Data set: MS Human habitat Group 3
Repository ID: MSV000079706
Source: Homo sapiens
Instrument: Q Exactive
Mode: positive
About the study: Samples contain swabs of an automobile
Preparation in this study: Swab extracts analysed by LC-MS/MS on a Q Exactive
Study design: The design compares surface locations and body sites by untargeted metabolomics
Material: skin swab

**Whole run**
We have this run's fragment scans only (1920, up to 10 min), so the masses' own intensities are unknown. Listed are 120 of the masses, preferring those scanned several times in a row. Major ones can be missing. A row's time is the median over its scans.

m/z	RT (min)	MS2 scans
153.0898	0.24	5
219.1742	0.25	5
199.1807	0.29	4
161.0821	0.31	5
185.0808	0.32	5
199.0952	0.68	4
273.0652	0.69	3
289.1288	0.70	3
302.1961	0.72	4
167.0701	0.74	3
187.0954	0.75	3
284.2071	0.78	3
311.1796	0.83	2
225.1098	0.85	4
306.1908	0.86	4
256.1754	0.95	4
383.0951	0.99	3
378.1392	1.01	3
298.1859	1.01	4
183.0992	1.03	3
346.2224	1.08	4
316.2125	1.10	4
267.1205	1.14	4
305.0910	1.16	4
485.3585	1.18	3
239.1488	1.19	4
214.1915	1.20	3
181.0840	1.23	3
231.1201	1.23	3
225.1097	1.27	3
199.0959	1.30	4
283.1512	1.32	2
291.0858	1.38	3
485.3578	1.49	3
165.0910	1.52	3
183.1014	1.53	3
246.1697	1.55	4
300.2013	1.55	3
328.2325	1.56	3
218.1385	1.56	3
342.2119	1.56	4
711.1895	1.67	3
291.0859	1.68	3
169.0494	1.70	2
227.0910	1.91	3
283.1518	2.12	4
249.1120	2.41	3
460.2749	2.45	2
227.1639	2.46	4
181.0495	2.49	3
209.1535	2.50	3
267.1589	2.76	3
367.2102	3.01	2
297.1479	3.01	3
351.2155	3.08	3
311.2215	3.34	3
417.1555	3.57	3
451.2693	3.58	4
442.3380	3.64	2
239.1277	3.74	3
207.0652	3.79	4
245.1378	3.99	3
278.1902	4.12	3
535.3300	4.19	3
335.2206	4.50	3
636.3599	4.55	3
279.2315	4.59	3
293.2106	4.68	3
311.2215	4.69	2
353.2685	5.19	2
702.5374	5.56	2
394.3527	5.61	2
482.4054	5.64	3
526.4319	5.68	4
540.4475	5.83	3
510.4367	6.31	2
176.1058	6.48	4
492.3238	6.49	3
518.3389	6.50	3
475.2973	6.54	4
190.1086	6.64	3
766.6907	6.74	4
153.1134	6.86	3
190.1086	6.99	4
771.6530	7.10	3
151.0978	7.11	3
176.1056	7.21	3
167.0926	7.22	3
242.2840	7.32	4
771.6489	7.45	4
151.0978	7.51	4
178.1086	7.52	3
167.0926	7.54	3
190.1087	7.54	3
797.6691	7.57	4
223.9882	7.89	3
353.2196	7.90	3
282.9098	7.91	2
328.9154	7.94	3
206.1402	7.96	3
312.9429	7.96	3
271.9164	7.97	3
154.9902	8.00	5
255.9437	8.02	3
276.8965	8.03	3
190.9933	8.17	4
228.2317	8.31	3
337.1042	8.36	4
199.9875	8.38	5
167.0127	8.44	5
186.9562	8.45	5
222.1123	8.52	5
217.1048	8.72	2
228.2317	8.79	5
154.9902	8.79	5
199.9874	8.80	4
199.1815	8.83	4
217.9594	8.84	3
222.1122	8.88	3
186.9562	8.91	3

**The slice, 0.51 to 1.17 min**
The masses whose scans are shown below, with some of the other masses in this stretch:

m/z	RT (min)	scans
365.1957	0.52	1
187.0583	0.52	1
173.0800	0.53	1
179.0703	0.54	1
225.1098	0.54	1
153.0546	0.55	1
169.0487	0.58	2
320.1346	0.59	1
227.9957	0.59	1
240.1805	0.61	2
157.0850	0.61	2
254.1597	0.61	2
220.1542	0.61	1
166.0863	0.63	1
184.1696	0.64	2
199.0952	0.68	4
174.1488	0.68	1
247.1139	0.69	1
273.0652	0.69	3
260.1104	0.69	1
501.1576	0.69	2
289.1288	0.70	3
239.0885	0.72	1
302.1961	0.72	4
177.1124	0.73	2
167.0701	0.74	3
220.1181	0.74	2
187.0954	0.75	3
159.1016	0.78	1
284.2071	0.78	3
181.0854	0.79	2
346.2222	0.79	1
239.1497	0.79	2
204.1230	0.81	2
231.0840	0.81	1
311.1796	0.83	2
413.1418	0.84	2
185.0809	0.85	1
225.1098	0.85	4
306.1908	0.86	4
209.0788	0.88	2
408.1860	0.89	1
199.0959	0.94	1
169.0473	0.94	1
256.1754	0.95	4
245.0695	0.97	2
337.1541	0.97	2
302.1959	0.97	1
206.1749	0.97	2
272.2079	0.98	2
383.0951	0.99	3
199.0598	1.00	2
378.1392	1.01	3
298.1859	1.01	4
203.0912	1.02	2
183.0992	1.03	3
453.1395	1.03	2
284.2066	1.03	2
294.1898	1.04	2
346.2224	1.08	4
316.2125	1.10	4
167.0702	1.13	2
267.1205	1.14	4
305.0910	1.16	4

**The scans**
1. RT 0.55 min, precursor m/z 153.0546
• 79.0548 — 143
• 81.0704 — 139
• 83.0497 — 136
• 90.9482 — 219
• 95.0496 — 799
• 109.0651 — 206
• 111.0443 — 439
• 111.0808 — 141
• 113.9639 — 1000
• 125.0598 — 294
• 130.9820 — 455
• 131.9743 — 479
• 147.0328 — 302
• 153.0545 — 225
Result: The ion is C8H9O3+.

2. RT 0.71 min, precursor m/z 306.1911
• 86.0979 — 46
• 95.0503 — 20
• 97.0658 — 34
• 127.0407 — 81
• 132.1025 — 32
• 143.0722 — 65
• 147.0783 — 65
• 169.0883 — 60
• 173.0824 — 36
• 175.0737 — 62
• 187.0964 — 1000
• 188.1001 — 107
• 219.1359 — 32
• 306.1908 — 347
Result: Ion formula probably C14H28NO6+. The call may need more than this one scan.
Peak formulas, by exact mass:
187.0964 C9H15O4+
306.1908 C14H28NO6+ (precursor)

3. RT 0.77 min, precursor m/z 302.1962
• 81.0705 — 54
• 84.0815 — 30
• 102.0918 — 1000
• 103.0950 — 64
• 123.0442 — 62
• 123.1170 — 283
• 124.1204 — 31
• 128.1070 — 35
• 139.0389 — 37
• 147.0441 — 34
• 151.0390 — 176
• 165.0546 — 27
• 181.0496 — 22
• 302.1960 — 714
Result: [M+H]+ of C15H27NO5, probably CC1(C)CC(OC(=O)CCC(=O)O)CC(C)(C)N1CCO.
Chance of each structure for C15H27NO5 [M+H]+:
CC1(C)CC(OC(=O)CCC(=O)O)CC(C)(C)N1CCO (0.71)
other (0.29)
Peak formulas, by exact mass:
81.0705 C6H9+
102.0918 C5H12NO+
123.0442 C7H7O2+
123.1170 C9H15+
151.0390 C8H7O3+
302.1960 C15H28NO5+ (precursor)

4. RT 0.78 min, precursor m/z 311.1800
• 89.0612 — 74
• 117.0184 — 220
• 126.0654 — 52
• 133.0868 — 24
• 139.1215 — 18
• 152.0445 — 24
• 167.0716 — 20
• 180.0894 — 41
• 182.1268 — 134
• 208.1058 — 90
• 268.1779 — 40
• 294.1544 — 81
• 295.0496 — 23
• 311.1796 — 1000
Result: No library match. No formula scored well. Mass differences fit NH3 to 294.1544.

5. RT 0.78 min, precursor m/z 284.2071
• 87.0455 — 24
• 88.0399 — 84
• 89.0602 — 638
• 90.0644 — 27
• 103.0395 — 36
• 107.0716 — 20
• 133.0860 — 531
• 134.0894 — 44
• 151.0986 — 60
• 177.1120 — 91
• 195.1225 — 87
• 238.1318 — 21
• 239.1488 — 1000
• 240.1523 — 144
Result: [M+NH4]+ of C12H26O6; best candidate, uncertain: 3,6,9,12,15-Pentaoxaheptadecan-1-ol, CCOCCOCCOCCOCCOCCO. Class: Organooxygen compounds.
Chance of each structure for C12H26O6 [M+NH4]+:
3,6,9,12,15-Pentaoxaheptadecan-1-ol, CCOCCOCCOCCOCCOCCO (0.55)
other (0.45)
Peak formulas, by exact mass:
89.0602 C4H9O2+
195.1225 C8H19O5+
239.1488 C10H23O6+

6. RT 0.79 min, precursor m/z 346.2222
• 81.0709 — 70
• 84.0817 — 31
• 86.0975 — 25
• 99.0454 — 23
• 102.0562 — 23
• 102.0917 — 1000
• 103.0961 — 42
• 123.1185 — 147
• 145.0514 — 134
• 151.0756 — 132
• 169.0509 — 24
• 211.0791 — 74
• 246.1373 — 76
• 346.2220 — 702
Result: Ion formula probably C17H32NO6+. The call may need more than this one scan.
Chance of each structure for C17H31NO6 [M+H]+:
CC1(C)CC(O)CC(C)(C)N1CCOC(=O)CCC(=O)OCCO (in silico) (0.12)
COC(=O)CC(OCCN1C(C)(C)CC(O)CC1(C)C)C(=O)OC (0.04)
other (0.84)
Peak formulas, by exact mass:
81.0709 C6H9+
102.0917 C5H12NO+
151.0756 C9H11O2+
346.2220 C17H32NO6+ (precursor)

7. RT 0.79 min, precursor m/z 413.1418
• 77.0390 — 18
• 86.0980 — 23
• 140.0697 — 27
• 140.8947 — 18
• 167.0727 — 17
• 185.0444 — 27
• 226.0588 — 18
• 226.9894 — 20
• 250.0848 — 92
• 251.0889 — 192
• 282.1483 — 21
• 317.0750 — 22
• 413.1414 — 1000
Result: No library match. No formula scored well. Mass differences fit C6H10O5 to 251.0889. Small ions: 77.0390 C6H5+.

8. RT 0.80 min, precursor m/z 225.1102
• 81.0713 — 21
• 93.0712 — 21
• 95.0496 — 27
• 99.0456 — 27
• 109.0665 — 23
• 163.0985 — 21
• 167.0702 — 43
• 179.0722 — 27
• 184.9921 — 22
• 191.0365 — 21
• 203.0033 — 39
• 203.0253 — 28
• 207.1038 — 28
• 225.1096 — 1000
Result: Ion formula probably C10H18NaO4+. This scan alone may not settle the call.

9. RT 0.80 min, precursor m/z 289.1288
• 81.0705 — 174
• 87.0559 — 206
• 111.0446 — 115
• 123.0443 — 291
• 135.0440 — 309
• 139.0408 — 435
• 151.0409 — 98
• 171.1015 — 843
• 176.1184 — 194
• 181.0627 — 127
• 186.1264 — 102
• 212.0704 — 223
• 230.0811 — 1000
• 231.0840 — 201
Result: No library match. No formula scored well. Small ions: 123.0443 C7H7O2+, 111.0446 C6H7O2+, 87.0559 C3H7N2O+, 81.0705 C6H9+.

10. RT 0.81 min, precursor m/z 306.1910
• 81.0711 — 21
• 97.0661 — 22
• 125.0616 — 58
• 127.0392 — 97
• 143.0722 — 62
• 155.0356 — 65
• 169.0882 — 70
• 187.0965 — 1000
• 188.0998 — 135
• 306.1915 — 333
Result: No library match. Tentative formulas, best first: C14H28NO6+ 0.27.

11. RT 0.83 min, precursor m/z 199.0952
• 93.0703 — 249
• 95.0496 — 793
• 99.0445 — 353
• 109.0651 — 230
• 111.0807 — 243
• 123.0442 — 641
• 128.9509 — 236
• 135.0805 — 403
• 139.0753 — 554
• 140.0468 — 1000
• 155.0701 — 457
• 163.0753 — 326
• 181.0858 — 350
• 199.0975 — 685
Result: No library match. No formula scored well. Mass differences fit H2O to 181.0858, 2 H2O to 163.0753, C2H4O2 to 139.0753, CH2O2 + H2O to 135.0805. Small ions: 135.0805 C9H11O+, 123.0442 C7H7O2+, 111.0807 C7H11O+, 109.0651 C7H9O+, 99.0445 C5H7O2+, 95.0496 C6H7O+, 93.0703 C7H9+.

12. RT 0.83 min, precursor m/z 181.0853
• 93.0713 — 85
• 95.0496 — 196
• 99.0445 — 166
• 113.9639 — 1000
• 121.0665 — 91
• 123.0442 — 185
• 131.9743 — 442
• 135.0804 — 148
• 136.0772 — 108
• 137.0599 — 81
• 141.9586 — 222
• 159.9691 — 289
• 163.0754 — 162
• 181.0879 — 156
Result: The ion is C10H13O3+. This scan alone may not settle the call. Much of the strong signal is not assigned to this ion.

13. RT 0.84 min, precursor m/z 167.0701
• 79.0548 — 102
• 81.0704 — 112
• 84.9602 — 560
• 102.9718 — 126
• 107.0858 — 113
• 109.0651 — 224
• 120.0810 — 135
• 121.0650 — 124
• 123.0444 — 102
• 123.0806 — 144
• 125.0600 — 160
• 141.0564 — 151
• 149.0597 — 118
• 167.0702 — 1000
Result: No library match. No formula scored well. Mass differences fit H2O to 149.0597, C2H2O to 125.0600, CO2 to 123.0806, CH2O2 to 121.0650. Small ions: 125.0600 C7H9O2+, 123.0806 C8H11O+, 123.0444 C7H7O2+, 121.0650 C8H9O+, 109.0651 C7H9O+, 107.0858 C8H11+, 81.0704 C6H9+, 79.0548 C6H7+.

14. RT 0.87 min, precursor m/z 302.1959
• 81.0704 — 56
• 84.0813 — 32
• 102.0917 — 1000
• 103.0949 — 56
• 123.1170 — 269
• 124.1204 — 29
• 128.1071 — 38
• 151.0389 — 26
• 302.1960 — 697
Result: [M+H]+ of C15H27NO5; best candidate, uncertain: CC1(C)CC(OC(=O)CCC(=O)O)CC(C)(C)N1CCO.
Chance of each structure for C15H27NO5 [M+H]+:
CC1(C)CC(OC(=O)CCC(=O)O)CC(C)(C)N1CCO (0.66)
CC1(C)CC(O)CC(C)(C)N1CCOC(=O)CCC(=O)O (0.05)
CCON1C(C)(C)CC(OC(=O)CCC(=O)O)CC1(C)C (0.04)
CC(O)N1C(C)(C)CC(OC(=O)CCC(=O)O)CC1(C)C (0.03)
other (0.22)
Peak formulas, by exact mass:
81.0704 C6H9+
102.0917 C5H12NO+
123.1170 C9H15+
302.1960 C15H28NO5+ (precursor)

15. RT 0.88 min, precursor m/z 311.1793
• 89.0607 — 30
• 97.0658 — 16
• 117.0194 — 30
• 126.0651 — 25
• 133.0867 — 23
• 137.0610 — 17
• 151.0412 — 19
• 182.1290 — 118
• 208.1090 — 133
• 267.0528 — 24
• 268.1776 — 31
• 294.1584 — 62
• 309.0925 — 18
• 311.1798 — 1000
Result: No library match. No formula scored well.

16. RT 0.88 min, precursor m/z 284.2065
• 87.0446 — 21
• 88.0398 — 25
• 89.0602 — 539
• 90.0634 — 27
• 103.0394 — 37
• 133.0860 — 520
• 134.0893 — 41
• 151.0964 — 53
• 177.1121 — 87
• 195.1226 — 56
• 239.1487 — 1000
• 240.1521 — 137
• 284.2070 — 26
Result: [M+NH4]+ of C12H26O6; best candidate, uncertain: 3,6,9,12,15-Pentaoxaheptadecan-1-ol, CCOCCOCCOCCOCCOCCO.
Chance of each structure for C12H26O6 [M+NH4]+:
3,6,9,12,15-Pentaoxaheptadecan-1-ol, CCOCCOCCOCCOCCOCCO (0.55)
other (0.45)
Peak formulas, by exact mass:
89.0602 C4H9O2+
151.0964 C6H15O4+
195.1226 C8H19O5+
239.1487 C10H23O6+
284.2070 C12H30NO6+ (precursor)

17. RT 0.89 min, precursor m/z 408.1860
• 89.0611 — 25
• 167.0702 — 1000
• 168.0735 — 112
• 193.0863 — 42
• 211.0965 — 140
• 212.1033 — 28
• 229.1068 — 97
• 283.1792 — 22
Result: [M+NH4]+ of C17H26O10; a weak lead is COc1cc(CC(O)CO)cc(OC)c1OC1OC(CO)C(O)C(O)C1O or something close to it.
Peak formulas, by exact mass:
167.0702 C9H11O3+
193.0863 C11H13O3+
211.0965 C11H15O4+
229.1068 C11H17O5+

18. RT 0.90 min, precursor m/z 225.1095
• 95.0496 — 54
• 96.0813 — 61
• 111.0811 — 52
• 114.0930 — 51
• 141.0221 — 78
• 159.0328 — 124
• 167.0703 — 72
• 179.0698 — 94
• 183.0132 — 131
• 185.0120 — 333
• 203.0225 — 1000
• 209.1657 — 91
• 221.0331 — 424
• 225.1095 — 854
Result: C10H18NaO4+; most likely C10H18O4 as [M+Na]+. No structure assigned. Much of the strong signal is not assigned to this ion.

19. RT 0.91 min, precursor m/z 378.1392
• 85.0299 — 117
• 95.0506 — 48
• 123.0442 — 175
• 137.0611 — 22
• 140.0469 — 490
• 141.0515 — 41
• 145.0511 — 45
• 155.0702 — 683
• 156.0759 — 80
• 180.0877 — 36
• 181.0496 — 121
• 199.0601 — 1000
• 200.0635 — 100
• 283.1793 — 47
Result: Glucosyringic acid, COc1cc(C(=O)O)cc(OC)c1OC1OC(CO)C(O)C(O)C1O or a close isomer (C15H20O10, [M+NH4]+). Class: Tannins.
Chance of each structure for C15H20O10 [M+NH4]+:
Glucosyringic acid, COc1cc(C(=O)O)cc(OC)c1OC1OC(CO)C(O)C(O)C1O (0.40)
Benzoic acid + 1O, 2MeO, O-Hex, COc1cc(C(=O)OC2OC(CO)C(O)C(O)C2O)cc(OC)c1O (0.12)
other (0.48)
Peak formulas, by exact mass:
123.0442 C7H7O2+
140.0469 C7H8O3+•
155.0702 C8H11O3+
181.0496 C9H9O4+
199.0601 C9H11O5+

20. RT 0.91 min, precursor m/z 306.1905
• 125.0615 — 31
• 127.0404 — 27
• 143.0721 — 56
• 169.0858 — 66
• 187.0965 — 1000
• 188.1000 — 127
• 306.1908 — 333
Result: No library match. Tentative formulas, best first: C14H28NO6+ 0.26.

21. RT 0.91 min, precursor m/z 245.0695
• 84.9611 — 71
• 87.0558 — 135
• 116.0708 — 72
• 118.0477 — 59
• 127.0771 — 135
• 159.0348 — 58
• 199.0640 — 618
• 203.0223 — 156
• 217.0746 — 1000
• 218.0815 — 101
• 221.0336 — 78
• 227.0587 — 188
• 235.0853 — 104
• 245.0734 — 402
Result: Reads as metal adduct ion. This scan alone may not settle the call.

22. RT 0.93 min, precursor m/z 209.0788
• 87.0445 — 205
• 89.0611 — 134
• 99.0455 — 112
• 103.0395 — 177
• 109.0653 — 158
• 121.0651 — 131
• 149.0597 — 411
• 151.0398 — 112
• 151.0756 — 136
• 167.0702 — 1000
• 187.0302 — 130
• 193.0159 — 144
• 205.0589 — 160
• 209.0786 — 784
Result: C9H14NaO4+; most likely C9H14O4 as [M+Na]+. No structure assigned. Another ion of the same compound would help confirm this.
Peak formulas, by exact mass:
87.0445 C4H7O2+
103.0395 C4H7O3+
109.0653 C7H9O+
121.0651 C8H9O+
149.0597 C9H9O2+
151.0756 C9H11O2+
167.0702 C9H11O3+
209.0786 C9H14NaO4+ (precursor)

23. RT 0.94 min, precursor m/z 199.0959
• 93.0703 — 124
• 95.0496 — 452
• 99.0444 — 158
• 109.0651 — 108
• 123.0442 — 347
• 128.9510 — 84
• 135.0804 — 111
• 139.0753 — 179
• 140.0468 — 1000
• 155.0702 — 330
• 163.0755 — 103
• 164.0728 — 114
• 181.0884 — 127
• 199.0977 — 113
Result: C10H15O4+; most likely C10H14O4 as [M+H]+. No structure assigned. This scan alone may not settle the call.
Peak formulas, by exact mass:
93.0703 C7H9+
95.0496 C6H7O+
99.0444 C5H7O2+
109.0651 C7H9O+
123.0442 C7H7O2+
135.0804 C9H11O+
139.0753 C8H11O2+
140.0468 C7H8O3+•
155.0702 C8H11O3+
163.0755 C10H11O2+
199.0977 C10H15O4+ (precursor)

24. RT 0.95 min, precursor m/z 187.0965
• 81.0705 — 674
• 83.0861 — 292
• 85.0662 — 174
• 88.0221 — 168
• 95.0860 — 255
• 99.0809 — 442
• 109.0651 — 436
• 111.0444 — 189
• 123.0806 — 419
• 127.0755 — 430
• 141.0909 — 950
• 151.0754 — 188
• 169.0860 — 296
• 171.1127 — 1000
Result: C9H15O4+; most likely C9H14O4 as [M+H]+. No structure assigned.
Peak formulas, by exact mass:
81.0705 C6H9+
83.0861 C6H11+
95.0860 C7H11+
99.0809 C6H11O+
109.0651 C7H9O+
111.0444 C6H7O2+
123.0806 C8H11O+
127.0755 C7H11O2+
141.0909 C8H13O2+
151.0754 C9H11O2+
169.0860 C9H13O3+

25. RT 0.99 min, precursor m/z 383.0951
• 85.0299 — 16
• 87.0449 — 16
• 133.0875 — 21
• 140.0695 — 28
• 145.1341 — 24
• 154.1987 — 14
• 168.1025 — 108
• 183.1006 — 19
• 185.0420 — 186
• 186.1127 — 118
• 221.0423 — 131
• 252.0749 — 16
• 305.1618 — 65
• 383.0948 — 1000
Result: Appears at about the same time as scan 19, and together they fit one molecule, C15H20O10, as [M+NH4]+ there and [M+Na]+ here. So this ion is probably C15H20NaO10+.

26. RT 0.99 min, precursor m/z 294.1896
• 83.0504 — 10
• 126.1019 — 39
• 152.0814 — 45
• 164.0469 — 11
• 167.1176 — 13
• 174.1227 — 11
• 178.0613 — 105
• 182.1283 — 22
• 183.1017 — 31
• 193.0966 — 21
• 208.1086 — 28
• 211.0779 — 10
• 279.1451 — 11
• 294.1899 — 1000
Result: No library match. No formula scored well.

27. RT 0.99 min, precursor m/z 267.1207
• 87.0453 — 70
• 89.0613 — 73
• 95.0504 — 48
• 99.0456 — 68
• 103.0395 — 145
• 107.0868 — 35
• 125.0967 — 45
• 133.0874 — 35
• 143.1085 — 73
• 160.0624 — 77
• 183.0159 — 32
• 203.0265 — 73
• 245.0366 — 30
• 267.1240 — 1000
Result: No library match. No formula scored well. Small ions: 160.0624 C7H6N5+, 125.0967 C8H13O+, 103.0395 C4H7O3+.

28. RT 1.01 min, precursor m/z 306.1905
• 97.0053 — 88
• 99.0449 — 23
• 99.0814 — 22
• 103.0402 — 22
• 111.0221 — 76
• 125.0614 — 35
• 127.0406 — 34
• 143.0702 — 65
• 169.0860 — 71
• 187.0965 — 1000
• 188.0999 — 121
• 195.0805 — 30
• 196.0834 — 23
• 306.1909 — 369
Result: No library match. Tentative formulas, best first: C14H28NO6+ 0.15. Small ions: 143.0702 C7H11O3+.

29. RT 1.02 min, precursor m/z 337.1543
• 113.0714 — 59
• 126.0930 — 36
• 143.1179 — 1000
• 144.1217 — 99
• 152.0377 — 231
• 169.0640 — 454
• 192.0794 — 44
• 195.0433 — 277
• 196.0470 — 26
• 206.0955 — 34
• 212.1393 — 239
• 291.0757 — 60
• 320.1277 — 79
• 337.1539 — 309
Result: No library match. Tentative formulas, best first: C12H25N4O5S+ 0.78. If right, neutral C12H24N4O5S, [M+H]+. Assuming C12H25N4O5S+: assigned ions: 320.1277 C12H22N3O5S+, 212.1393 C10H18N3O2+, 195.0433 C5H11N2O4S+, 169.0640 C4H13N2O3S+, 152.0377 C4H10NO3S+, 143.1179 C7H15N2O+, 113.0714 C5H9N2O+.

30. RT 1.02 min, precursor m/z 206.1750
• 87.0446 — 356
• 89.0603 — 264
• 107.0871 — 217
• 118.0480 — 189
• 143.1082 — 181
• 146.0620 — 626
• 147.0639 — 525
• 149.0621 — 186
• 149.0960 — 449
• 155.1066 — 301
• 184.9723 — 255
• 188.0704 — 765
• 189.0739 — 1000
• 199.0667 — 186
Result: Ion formula probably C10H24NO3+. Much of the strong signal is not assigned to this ion.

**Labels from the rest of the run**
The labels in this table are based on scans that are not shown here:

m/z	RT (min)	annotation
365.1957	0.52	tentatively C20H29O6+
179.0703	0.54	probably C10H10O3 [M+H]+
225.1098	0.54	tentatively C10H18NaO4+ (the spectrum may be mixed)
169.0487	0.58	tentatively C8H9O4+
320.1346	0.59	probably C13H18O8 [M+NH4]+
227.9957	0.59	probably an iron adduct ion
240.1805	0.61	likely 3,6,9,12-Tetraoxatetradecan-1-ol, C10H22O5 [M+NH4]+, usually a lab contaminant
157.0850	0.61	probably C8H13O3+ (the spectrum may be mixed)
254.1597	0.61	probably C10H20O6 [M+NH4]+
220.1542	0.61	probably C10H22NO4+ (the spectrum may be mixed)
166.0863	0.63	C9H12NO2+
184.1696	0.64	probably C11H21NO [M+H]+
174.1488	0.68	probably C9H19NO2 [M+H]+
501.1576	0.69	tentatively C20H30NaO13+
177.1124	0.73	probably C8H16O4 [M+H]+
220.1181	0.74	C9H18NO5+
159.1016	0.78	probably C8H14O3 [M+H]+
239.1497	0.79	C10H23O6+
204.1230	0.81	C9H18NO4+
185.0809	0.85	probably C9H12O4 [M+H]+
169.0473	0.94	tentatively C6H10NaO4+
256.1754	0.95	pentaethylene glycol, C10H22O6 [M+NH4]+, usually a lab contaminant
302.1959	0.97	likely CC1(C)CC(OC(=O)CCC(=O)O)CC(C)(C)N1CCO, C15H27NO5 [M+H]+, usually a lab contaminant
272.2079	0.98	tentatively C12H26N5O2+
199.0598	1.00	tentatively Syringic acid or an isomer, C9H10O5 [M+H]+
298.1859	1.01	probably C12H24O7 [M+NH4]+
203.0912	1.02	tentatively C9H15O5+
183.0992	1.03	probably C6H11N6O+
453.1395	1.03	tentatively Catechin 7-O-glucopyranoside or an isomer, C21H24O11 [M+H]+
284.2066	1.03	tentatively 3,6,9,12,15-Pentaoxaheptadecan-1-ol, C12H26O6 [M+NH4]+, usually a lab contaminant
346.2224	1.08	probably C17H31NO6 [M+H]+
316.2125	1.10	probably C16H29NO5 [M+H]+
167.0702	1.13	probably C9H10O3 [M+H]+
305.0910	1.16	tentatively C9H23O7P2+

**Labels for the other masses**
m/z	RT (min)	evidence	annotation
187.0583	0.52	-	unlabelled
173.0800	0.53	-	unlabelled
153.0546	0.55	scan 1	probably C8H9O3+
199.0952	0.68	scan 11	unlabelled
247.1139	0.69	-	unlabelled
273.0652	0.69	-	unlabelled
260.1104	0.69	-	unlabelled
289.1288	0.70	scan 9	unlabelled
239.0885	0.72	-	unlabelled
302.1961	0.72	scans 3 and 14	likely CC1(C)CC(OC(=O)CCC(=O)O)CC(C)(C)N1CCO, C15H27NO5 [M+H]+, usually a lab contaminant
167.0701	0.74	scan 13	unlabelled
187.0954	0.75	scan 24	probably C9H14O4 [M+H]+
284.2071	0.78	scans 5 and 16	tentatively 3,6,9,12,15-Pentaoxaheptadecan-1-ol, C12H26O6 [M+NH4]+, usually a lab contaminant
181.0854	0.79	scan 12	probably C10H13O3+ (the spectrum may be mixed)
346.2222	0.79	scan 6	tentatively C17H32NO6+
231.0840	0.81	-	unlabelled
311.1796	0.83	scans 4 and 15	unlabelled
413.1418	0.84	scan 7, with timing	probably [M+Na]+ of the molecule that gives 408.1860 (tentatively COc1cc(CC(O)CO)cc(OC)c1OC1OC(CO)C(O)C(O)C1O or an isomer)
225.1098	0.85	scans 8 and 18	probably C10H18O4 [M+Na]+ (the spectrum may be mixed)
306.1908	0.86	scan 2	tentatively C14H28NO6+
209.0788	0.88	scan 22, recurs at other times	probably C9H14O4 [M+Na]+ (perhaps background, or a peak's tail)
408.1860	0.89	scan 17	tentatively COc1cc(CC(O)CO)cc(OC)c1OC1OC(CO)C(O)C(O)C1O or an isomer, C17H26O10 [M+NH4]+
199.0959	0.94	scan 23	probably C10H14O4 [M+H]+
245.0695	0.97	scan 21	probably a metal adduct ion
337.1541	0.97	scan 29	unlabelled
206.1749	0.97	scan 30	tentatively C10H24NO3+ (the spectrum may be mixed)
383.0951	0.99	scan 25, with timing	probably [M+Na]+ of the molecule that gives 378.1392 (Glucosyringic acid or an isomer)
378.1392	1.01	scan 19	Glucosyringic acid or an isomer, C15H20O10 [M+NH4]+
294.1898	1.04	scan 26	unlabelled
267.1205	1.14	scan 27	unlabelled

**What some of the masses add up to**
- At 0.89 min, 2 masses probably come from one molecule, tentatively COc1cc(CC(O)CO)cc(OC)c1OC1OC(CO)C(O)C(O)C1O or an isomer (C17H26O10): 408.1860 [M+NH4]+ and 413.1418 [M+Na]+.
- At 1.01 min, 2 masses probably come from one molecule, Glucosyringic acid or an isomer (C15H20O10): 378.1392 [M+NH4]+ and 383.0951 [M+Na]+.